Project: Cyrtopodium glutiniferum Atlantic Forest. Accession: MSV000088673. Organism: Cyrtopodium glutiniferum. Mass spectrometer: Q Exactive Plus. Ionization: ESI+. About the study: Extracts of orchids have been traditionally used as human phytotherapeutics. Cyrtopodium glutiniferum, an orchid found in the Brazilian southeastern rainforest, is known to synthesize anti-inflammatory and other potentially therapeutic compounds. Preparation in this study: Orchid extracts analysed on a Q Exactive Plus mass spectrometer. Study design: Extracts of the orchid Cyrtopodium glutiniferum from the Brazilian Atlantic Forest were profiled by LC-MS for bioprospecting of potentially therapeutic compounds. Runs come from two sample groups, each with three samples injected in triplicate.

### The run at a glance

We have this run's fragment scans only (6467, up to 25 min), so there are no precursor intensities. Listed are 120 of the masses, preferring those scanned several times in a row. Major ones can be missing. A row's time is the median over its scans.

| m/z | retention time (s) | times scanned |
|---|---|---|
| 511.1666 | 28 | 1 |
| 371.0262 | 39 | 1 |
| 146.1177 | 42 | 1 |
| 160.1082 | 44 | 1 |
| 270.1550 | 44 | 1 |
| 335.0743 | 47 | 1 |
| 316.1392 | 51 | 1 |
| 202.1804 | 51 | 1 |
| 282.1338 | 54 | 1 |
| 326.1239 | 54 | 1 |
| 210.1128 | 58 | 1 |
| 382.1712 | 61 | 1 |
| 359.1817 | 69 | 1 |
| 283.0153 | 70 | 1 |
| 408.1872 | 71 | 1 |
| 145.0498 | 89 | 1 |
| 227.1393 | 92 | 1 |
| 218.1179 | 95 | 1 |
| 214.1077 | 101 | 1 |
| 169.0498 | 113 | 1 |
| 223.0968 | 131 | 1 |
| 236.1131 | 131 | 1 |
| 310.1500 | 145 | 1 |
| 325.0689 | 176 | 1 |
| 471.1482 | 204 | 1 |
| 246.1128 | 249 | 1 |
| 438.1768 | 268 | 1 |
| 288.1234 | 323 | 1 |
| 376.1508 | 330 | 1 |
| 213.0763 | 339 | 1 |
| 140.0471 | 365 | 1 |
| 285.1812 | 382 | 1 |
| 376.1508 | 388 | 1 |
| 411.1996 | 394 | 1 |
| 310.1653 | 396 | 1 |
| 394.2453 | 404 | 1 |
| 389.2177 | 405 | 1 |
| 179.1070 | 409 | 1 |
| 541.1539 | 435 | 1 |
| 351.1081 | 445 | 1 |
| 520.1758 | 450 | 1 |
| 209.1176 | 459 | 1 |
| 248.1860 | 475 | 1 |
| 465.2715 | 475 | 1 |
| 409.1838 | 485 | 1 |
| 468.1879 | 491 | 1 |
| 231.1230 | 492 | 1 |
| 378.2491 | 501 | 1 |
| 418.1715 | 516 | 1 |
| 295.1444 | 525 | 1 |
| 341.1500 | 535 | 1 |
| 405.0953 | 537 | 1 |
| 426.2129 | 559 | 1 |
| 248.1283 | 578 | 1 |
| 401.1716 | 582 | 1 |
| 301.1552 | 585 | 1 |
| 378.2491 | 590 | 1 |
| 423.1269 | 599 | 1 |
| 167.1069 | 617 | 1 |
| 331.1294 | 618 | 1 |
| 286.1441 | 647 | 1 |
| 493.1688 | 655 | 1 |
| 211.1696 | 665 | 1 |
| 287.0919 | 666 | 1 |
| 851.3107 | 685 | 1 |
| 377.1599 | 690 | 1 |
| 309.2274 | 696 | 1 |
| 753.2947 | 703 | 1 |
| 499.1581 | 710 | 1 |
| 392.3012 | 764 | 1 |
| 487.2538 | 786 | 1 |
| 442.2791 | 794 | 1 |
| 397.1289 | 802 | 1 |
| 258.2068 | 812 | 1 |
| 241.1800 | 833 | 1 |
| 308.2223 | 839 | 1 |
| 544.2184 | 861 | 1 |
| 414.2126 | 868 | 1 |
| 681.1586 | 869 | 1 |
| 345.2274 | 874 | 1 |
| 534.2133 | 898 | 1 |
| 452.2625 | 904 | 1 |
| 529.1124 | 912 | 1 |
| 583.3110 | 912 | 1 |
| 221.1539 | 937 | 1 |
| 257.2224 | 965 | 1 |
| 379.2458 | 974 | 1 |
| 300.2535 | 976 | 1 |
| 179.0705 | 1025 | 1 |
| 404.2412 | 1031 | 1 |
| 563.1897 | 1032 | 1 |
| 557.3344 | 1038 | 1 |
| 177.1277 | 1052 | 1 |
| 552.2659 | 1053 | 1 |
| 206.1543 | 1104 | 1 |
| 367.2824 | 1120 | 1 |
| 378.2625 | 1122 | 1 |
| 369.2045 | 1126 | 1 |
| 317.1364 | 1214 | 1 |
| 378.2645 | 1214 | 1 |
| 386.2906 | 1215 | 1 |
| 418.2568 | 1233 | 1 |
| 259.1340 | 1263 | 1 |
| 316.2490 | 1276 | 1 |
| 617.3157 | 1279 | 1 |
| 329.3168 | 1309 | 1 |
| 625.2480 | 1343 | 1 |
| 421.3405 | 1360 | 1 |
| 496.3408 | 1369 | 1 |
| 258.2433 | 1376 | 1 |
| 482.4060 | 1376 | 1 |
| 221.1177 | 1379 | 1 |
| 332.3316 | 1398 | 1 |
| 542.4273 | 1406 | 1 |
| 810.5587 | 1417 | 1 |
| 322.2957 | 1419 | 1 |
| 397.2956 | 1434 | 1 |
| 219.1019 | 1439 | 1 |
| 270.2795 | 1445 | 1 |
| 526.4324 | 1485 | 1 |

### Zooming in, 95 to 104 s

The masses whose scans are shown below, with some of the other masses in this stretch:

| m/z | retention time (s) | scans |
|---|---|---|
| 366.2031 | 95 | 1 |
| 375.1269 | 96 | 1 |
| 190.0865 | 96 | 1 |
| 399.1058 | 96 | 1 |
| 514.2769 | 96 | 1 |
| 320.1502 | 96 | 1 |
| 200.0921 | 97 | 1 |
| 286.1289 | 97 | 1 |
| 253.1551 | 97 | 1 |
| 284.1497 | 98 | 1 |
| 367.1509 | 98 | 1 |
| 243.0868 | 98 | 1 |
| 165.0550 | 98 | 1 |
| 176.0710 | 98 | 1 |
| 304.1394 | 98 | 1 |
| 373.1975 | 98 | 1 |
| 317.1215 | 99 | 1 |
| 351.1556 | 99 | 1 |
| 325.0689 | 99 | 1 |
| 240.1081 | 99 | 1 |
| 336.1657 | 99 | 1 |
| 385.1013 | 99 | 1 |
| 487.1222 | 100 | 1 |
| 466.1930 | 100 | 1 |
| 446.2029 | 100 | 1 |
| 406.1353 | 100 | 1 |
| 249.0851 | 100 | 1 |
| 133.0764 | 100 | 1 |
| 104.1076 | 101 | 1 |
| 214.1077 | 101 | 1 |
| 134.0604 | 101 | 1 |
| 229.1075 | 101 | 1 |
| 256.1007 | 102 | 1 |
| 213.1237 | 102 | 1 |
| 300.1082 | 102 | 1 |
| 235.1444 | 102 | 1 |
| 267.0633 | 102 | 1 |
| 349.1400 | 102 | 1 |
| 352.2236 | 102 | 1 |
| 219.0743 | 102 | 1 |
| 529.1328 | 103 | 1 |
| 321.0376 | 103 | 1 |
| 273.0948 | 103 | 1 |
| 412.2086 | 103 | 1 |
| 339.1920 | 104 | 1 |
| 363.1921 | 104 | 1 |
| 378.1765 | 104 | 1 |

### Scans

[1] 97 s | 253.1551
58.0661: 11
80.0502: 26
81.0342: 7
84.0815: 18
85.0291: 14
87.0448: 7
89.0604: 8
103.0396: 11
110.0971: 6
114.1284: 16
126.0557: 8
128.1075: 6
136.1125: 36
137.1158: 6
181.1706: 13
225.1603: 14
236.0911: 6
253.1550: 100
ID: Ion formula probably C13H21N2O3+. The call may need more than this one scan.
Annotated peaks: 253.1550 C13H21N2O3+ (precursor) | 225.1603 C12H21N2O2+ (CO lost) | 181.1706 C11H21N2+ (C2O3 lost) | 136.1125 C9H14N+ | 128.1075 C7H14NO+ | 126.0557 C6H8NO2+ | 114.1284 C7H16N+ | 110.0971 C7H12N+ | 103.0396 C4H7O3+ | 87.0448 C4H7O2+ | 85.0291 C4H5O2+ | 84.0815 C5H10N+ | 81.0342 C5H5O+ | 80.0502 C5H6N+ | 58.0661 C3H8N+
Possible structures for C13H20N2O3 [M+H]+ (probability): N-(4-aminobutyl)-3-(3,4-dihydroxyphenyl)propanimidic acid, NCCCCNC(=O)CCc1ccc(O)c(O)c1, p=0.47 | something else, p=0.53

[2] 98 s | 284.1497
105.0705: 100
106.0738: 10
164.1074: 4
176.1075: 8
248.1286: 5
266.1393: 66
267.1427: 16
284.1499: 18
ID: Likely formula C14H21NO5 ([M+H]+, ion C14H22NO5+).
Annotated peaks: 284.1499 C14H22NO5+ (precursor) | 266.1393 C14H20NO4+ (H2O lost) | 248.1286 C14H18NO3+ (2 H2O lost) | 176.1075 C11H14NO+ | 164.1074 C10H14NO+ | 105.0705 C8H9+
Possible structures for C14H21NO5 [M+H]+ (probability): 3,4,5,6-tetrahydroxy-2-(2-phenylethylamino)hexanal, O=CC(NCCc1ccccc1)C(O)C(O)C(O)CO, p=0.11 | OCC1OC(O)(CNCCc2ccccc2)C(O)C1O (in silico), p=0.05 | OC1COC(O)(CNCCc2ccccc2)C(O)C1O (in silico), p=0.05 | OCC1(O)OC(CNCCc2ccccc2)C(O)C1O, p=0.03 | something else, p=0.76

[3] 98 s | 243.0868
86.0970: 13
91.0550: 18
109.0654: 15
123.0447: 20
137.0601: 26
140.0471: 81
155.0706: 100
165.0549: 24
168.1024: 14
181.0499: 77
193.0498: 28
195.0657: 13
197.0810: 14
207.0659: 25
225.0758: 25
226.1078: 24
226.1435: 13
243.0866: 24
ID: Formula C11H14O6 ([M+H]+), rings plus double bonds: 5. No structure assigned.
Annotated peaks: 243.0866 C11H15O6+ (precursor) | 207.0659 C11H11O4+ (2 H2O lost) | 197.0810 C10H13O4+ (CH2O2 lost) | 195.0657 C10H11O4+ (CH4O2 lost) | 193.0498 C10H9O4+ | 181.0499 C9H9O4+ (C2H6O2 lost) | 165.0549 C9H9O3+ (C2H6O3 lost) | 155.0706 C8H11O3+ (C3H4O3 lost) | 140.0471 C7H8O3+• | 137.0601 C8H9O2+ | 123.0447 C7H7O2+ | 109.0654 C7H9O+ | 91.0550 C7H7+

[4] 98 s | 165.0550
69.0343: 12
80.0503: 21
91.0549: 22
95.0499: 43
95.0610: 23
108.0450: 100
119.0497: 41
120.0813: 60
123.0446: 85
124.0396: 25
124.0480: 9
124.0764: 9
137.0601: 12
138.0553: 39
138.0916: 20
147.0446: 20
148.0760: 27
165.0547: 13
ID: Mass differences fit H2O to 147.0446, C2H2O to 123.0446, CH2O2 to 119.0497, C2H2O3 to 91.0549. Small ions: 124.0396 C6H6NO2+, 123.0446 C7H7O2+, 108.0450 C6H6NO+, 95.0610 C5H7N2+, 95.0499 C6H7O+, 91.0549 C7H7+.

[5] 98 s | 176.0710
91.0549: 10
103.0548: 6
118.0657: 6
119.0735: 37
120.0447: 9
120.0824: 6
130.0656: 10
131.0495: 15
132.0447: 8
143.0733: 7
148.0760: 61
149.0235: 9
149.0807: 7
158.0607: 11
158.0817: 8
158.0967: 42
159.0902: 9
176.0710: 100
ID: Composition C10H10NO2+; not identified further.
Annotated peaks: 176.0710 C10H10NO2+ (precursor) | 158.0607 C10H8NO+ (H2O lost) | 148.0760 C9H10NO+ (CO lost) | 132.0447 C8H6NO+ (C2H4O lost) | 131.0495 C9H7O+ (CH3NO lost) | 130.0656 C9H8N+ (CH2O2 lost) | 120.0447 C7H6NO+ (C3H4O lost) | 119.0735 C8H9N+• | 118.0657 C8H8N+ (C2H2O2 lost) | 103.0548 C8H7+ (C2H3NO2 lost) | 91.0549 C7H7+ (C3H3NO2 lost)

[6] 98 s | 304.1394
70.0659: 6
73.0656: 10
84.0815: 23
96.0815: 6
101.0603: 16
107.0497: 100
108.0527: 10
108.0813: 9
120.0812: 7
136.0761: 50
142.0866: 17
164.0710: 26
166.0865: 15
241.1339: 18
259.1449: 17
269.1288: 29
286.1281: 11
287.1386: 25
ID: Composition C13H22NO7+; not identified further.
Annotated peaks: 287.1386 C13H21NO6+• | 166.0865 C9H12NO2+ | 164.0710 C9H10NO2+ | 107.0497 C7H7O+ | 101.0603 C5H9O2+ | 73.0656 C4H9O+

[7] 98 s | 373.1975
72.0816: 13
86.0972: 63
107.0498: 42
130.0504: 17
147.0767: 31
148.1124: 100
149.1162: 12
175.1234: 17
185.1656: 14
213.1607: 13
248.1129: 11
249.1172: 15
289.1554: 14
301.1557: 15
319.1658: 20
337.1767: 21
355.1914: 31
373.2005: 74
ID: Ion formula probably C17H29N2O7+.
Annotated peaks: 373.2005 C17H29N2O7+ (precursor) | 337.1767 C17H25N2O5+ (2 H2O lost) | 319.1658 C17H23N2O4+ (3 H2O lost) | 301.1557 C17H21N2O3+ | 289.1554 C16H21N2O3+ | 213.1607 C11H21N2O2+ | 185.1656 C10H21N2O+ | 175.1234 C11H15N2+ | 148.1124 C10H14N+ | 147.0767 C5H11N2O3+ | 130.0504 C5H8NO3+ | 107.0498 C7H7O+ | 86.0972 C5H12N+ | 72.0816 C4H10N+

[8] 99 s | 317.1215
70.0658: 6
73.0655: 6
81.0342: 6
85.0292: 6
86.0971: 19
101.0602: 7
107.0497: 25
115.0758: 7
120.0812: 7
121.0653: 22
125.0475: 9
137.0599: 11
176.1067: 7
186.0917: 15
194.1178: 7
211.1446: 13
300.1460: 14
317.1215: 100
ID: Small ions: 121.0653 C8H9O+, 120.0812 C8H10N+, 115.0758 C6H11O2+, 107.0497 C7H7O+, 101.0602 C5H9O2+, 86.0971 C5H12N+, 85.0292 C4H5O2+, 81.0342 C5H5O+, 73.0655 C4H9O+, 70.0658 C4H8N+.

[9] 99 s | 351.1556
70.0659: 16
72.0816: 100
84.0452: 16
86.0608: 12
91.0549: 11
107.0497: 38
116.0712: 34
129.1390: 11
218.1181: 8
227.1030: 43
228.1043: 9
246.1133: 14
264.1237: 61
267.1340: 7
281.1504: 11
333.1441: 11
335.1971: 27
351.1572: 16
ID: Ion formula probably C17H23N2O6+.
Annotated peaks: 351.1572 C17H23N2O6+ (precursor) | 281.1504 C14H21N2O4+ (C3H2O2 lost) | 264.1237 C14H18NO4+ (C3H5NO2 lost) | 246.1133 C14H16NO3+ | 227.1030 C10H15N2O4+ | 218.1181 C13H16NO2+ | 129.1390 C7H17N2+ | 116.0712 C5H10NO2+ | 107.0497 C7H7O+ | 91.0549 C7H7+ | 86.0608 C4H8NO+ | 84.0452 C4H6NO+ | 72.0816 C4H10N+ | 70.0659 C4H8N+

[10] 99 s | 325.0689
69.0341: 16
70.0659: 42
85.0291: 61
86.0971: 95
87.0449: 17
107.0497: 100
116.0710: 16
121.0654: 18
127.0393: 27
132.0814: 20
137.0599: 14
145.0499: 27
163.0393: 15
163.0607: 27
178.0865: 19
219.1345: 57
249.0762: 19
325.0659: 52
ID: Small ions: 163.0607 C6H11O5+, 145.0499 C6H9O4+, 132.0814 C9H10N+, 127.0393 C6H7O3+, 121.0654 C8H9O+, 116.0710 C5H10NO2+, 107.0497 C7H7O+, 87.0449 C4H7O2+, 86.0971 C5H12N+, 85.0291 C4H5O2+, 70.0659 C4H8N+, 69.0341 C4H5O+.

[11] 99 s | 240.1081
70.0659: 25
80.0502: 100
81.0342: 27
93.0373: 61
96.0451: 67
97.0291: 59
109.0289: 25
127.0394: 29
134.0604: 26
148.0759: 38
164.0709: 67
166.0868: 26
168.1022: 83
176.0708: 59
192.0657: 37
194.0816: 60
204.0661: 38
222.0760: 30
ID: Small ions: 70.0659 C4H8N+.

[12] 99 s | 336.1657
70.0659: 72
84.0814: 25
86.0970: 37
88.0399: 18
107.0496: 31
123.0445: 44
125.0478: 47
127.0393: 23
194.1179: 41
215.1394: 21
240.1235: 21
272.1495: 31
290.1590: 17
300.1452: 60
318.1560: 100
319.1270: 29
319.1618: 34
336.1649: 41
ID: Likely formula C14H25NO8 ([M+H]+, ion C14H26NO8+).
Annotated peaks: 336.1649 C14H26NO8+ (precursor) | 318.1560 C14H24NO7+ (H2O lost) | 300.1452 C14H22NO6+ (2 H2O lost) | 240.1235 C12H18NO4+ | 194.1179 C11H16NO2+ | 127.0393 C6H7O3+ | 125.0478 C6H7NO2+• | 123.0445 C7H7O2+ | 107.0496 C7H7O+ | 88.0399 C3H6NO2+ | 86.0970 C5H12N+ | 84.0814 C5H10N+ | 70.0659 C4H8N+

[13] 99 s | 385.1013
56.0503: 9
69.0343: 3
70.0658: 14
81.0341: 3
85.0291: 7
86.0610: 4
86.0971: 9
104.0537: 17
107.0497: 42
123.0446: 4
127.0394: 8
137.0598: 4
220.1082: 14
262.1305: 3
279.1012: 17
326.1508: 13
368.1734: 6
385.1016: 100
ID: Small ions: 127.0394 C6H7O3+, 123.0446 C7H7O2+, 107.0497 C7H7O+, 86.0971 C5H12N+, 85.0291 C4H5O2+, 81.0341 C5H5O+, 70.0658 C4H8N+.

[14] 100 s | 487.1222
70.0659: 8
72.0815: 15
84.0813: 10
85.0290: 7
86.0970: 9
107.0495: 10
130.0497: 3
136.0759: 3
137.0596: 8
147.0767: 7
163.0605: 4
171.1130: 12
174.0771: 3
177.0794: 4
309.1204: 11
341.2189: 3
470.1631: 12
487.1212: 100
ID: Small ions: 174.0771 C7H12NO4+, 147.0767 C5H11N2O3+, 136.0759 C8H10NO+, 107.0495 C7H7O+, 86.0970 C5H12N+, 85.0290 C4H5O2+, 84.0813 C5H10N+, 72.0815 C4H10N+, 70.0659 C4H8N+.

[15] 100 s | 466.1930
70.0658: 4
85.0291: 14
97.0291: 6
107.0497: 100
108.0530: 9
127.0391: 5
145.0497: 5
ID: Likely formula C19H28O12 ([M+NH4]+, ion C19H32NO12+). Class: Organooxygen compounds.
Annotated peaks: 145.0497 C6H9O4+ | 127.0391 C6H7O3+ | 107.0497 C7H7O+ | 97.0291 C5H5O2+ | 85.0291 C4H5O2+

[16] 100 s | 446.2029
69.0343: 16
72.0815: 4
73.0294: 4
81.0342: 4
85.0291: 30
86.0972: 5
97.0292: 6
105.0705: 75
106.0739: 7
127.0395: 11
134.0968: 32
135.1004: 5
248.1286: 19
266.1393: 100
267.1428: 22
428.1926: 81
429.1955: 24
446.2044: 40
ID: Composition C20H32NO10+; not identified further.
Annotated peaks: 446.2044 C20H32NO10+ (precursor) | 428.1926 C20H30NO9+ (H2O lost) | 266.1393 C14H20NO4+ | 248.1286 C14H18NO3+ | 134.0968 C9H12N+ | 127.0395 C6H7O3+ | 105.0705 C8H9+ | 97.0292 C5H5O2+ | 86.0972 C5H12N+ | 85.0291 C4H5O2+ | 81.0342 C5H5O+ | 73.0294 C3H5O2+ | 69.0343 C4H5O+

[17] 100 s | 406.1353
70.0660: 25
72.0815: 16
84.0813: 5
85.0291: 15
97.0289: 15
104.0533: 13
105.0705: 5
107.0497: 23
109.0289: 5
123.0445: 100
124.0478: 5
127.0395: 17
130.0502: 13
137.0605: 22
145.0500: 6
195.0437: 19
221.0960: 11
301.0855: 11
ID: Composition C16H24NO11+; not identified further.
Annotated peaks: 145.0500 C6H9O4+ | 137.0605 C8H9O2+ | 127.0395 C6H7O3+ | 123.0445 C7H7O2+ | 109.0289 C6H5O2+ | 107.0497 C7H7O+ | 105.0705 C8H9+ | 97.0289 C5H5O2+ | 85.0291 C4H5O2+

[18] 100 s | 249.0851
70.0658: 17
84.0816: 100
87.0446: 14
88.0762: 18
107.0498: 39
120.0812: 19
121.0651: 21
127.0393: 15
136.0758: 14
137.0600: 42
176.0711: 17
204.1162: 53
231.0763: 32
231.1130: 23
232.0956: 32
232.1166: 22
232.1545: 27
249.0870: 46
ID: Ion formula probably C10H14N2NaO4+. Another ion of the same compound would help confirm this.
Annotated peaks: 249.0870 C10H14N2NaO4+ (precursor) | 176.0711 C10H10NO2+ | 137.0600 C8H9O2+ | 136.0758 C8H10NO+ | 127.0393 C6H7O3+ | 121.0651 C8H9O+ | 120.0812 C8H10N+ | 107.0498 C7H7O+ | 88.0762 C4H10NO+ | 87.0446 C4H7O2+ | 84.0816 C5H10N+ | 70.0658 C4H8N+

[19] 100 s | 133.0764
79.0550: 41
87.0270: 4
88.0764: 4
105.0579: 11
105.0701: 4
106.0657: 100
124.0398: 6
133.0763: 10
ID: Likely formula C8H8N2 ([M+H]+, ion C8H9N2+).
Annotated peaks: 133.0763 C8H9N2+ (precursor) | 106.0657 C7H8N+ (HCN lost) | 105.0579 C7H7N+• | 79.0550 C6H7+ (C2H2N2 lost)

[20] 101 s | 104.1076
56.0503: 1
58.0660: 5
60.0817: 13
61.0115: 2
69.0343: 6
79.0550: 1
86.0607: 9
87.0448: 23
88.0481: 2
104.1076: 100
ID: Composition C5H14NO+; not identified further.

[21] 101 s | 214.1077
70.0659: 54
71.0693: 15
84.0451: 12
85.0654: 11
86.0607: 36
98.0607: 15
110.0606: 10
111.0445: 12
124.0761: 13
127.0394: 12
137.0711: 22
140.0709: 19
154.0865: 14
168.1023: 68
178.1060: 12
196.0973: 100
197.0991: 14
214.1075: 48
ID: Likely formula C10H15NO4 ([M+H]+, ion C10H16NO4+).
Annotated peaks: 214.1075 C10H16NO4+ (precursor) | 196.0973 C10H14NO3+ (H2O lost) | 168.1023 C9H14NO2+ (CH2O2 lost) | 154.0865 C8H12NO2+ (C2H4O2 lost) | 140.0709 C7H10NO2+ (C3H6O2 lost) | 127.0394 C6H7O3+ (C4H9NO lost) | 124.0761 C7H10NO+ (C3H6O3 lost) | 111.0445 C6H7O2+ | 110.0606 C6H8NO+ | 98.0607 C5H8NO+ | 86.0607 C4H8NO+ | 85.0654 C5H9O+ | 84.0451 C4H6NO+ | 70.0659 C4H8N+

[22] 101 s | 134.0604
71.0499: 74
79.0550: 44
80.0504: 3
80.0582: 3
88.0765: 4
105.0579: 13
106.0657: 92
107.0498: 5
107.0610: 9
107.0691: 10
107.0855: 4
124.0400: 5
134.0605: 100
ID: Composition C8H8NO+; not identified further.
Annotated peaks: 134.0605 C8H8NO+ (precursor) | 107.0498 C7H7O+ (HCN lost) | 106.0657 C7H8N+ (CO lost) | 105.0579 C7H7N+• | 79.0550 C6H7+ (C2HNO lost)

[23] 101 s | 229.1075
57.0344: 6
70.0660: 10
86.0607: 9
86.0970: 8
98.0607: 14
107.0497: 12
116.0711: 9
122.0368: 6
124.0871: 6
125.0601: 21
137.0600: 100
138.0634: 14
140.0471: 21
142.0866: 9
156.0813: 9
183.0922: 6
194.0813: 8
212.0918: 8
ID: Ion formula probably C11H17O5+.
Annotated peaks: 140.0471 C7H8O3+• | 137.0600 C8H9O2+ (C3H8O3 lost) | 125.0601 C7H9O2+ | 107.0497 C7H7O+ | 57.0344 C3H5O+

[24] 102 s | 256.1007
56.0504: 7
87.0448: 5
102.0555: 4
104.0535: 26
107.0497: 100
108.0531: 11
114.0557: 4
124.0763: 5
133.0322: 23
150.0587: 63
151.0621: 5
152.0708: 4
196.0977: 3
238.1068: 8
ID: Likely formula C12H17NO3S ([M+H]+, ion C12H18NO3S+).
Annotated peaks: 152.0708 C8H10NO2+ | 150.0587 C5H12NO2S+ | 133.0322 C5H9O2S+ | 124.0763 C7H10NO+ | 114.0557 C5H8NO2+ | 107.0497 C7H7O+ | 104.0535 C4H10NS+ | 102.0555 C4H8NO2+ | 87.0448 C4H7O2+ | 56.0504 C3H6N+

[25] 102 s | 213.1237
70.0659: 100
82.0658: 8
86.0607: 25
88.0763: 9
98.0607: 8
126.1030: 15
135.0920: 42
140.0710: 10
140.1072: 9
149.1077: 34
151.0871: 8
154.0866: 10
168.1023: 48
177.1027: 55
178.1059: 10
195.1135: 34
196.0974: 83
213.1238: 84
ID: Composition C10H17N2O3+; not identified further.
Annotated peaks: 213.1238 C10H17N2O3+ (precursor) | 196.0974 C10H14NO3+ (NH3 lost) | 195.1135 C10H15N2O2+ (H2O lost) | 177.1027 C10H13N2O+ (2 H2O lost) | 168.1023 C9H14NO2+ (CH3NO lost) | 154.0866 C8H12NO2+ (C2H5NO lost) | 151.0871 C8H11N2O+ (C2H6O2 lost) | 149.1077 C9H13N2+ (CH2O2 + H2O lost) | 140.1072 C8H14NO+ (C2H3NO2 lost) | 140.0710 C7H10NO2+ (C3H7NO lost) | 135.0920 C8H11N2+ (C2H6O3 lost) | 98.0607 C5H8NO+ | 88.0763 C4H10NO+ | 86.0607 C4H8NO+ | 82.0658 C5H8N+ | 70.0659 C4H8N+

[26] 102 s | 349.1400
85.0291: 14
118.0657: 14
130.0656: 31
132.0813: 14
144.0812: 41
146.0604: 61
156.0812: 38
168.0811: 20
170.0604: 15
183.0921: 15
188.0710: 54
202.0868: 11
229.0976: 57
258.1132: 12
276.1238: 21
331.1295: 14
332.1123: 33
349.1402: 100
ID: Likely formula C17H20N2O6 ([M+H]+, ion C17H21N2O6+).
Annotated peaks: 349.1402 C17H21N2O6+ (precursor) | 331.1295 C17H19N2O5+ (H2O lost) | 276.1238 C15H18NO4+ (C2H3NO2 lost) | 258.1132 C15H16NO3+ (C2H5NO3 lost) | 229.0976 C13H13N2O2+ | 202.0868 C12H12NO2+ | 188.0710 C11H10NO2+ | 183.0921 C12H11N2+ | 170.0604 C11H8NO+ | 168.0811 C12H10N+ | 156.0812 C11H10N+ | 146.0604 C9H8NO+ | 144.0812 C10H10N+ | 132.0813 C9H10N+ | 130.0656 C9H8N+ | 118.0657 C8H8N+ | 85.0291 C4H5O2+

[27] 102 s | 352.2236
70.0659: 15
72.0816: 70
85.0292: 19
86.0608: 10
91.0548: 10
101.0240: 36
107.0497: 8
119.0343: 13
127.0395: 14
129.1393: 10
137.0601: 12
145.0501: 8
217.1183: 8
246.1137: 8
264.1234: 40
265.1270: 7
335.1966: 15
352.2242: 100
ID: Small ions: 145.0501 C6H9O4+, 129.1393 C7H17N2+, 127.0395 C6H7O3+, 119.0343 C4H7O4+, 107.0497 C7H7O+, 101.0240 C4H5O3+, 91.0548 C7H7+, 86.0608 C4H8NO+, 85.0292 C4H5O2+, 72.0816 C4H10N+, 70.0659 C4H8N+.

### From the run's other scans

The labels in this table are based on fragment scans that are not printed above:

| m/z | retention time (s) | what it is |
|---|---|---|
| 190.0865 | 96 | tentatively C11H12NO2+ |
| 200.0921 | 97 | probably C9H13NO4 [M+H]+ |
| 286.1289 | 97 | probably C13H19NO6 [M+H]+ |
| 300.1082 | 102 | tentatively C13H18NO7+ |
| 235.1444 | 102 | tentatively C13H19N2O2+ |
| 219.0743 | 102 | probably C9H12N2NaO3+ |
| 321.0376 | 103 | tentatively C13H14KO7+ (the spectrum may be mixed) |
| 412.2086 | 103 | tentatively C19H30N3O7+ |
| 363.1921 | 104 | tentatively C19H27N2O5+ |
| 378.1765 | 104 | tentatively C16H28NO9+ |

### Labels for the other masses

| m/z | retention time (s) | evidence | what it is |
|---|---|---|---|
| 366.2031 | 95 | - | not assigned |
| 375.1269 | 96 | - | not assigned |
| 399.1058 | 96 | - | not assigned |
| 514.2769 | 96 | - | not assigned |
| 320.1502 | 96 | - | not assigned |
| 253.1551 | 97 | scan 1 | tentatively C13H21N2O3+ |
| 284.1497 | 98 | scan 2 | probably C14H21NO5 [M+H]+ |
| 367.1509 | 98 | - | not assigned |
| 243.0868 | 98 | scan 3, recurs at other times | probably C11H14O6 [M+H]+ (perhaps background, or a peak's tail) |
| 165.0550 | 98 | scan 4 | not assigned |
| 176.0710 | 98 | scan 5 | C10H10NO2+ |
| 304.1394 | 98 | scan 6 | C13H22NO7+ |
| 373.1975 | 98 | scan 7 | tentatively C17H29N2O7+ |
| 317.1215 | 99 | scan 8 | not assigned |
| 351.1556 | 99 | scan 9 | tentatively C17H23N2O6+ |
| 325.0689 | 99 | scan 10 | not assigned |
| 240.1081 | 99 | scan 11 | not assigned |
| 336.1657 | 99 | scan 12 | probably C14H25NO8 [M+H]+ |
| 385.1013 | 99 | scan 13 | not assigned |
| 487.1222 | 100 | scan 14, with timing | probably [M+K]+ of the molecule that gives 466.1930 (C19H28O12) |
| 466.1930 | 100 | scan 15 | probably C19H28O12 [M+NH4]+ |
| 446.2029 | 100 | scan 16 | C20H32NO10+ |
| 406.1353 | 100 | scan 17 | C16H24NO11+ |
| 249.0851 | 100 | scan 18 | tentatively C10H14N2NaO4+ |
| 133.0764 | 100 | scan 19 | probably C8H8N2 [M+H]+ |
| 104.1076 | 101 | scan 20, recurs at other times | probably C5H14NO+ (perhaps background, or a peak's tail) |
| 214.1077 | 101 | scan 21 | probably C10H15NO4 [M+H]+ |
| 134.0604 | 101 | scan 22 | C8H8NO+ |
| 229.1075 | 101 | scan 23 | tentatively C11H17O5+ |
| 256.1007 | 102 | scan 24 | probably C12H17NO3S [M+H]+ |
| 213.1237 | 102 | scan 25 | C10H17N2O3+ |
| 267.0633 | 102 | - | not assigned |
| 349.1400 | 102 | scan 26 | probably C17H20N2O6 [M+H]+ |
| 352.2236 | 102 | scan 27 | not assigned |
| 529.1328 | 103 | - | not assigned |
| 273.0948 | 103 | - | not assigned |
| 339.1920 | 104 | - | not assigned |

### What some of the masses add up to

- At 100 s, 2 masses probably come from one molecule, C19H28O12: 466.1930 [M+NH4]+ and 487.1222 [M+K]+.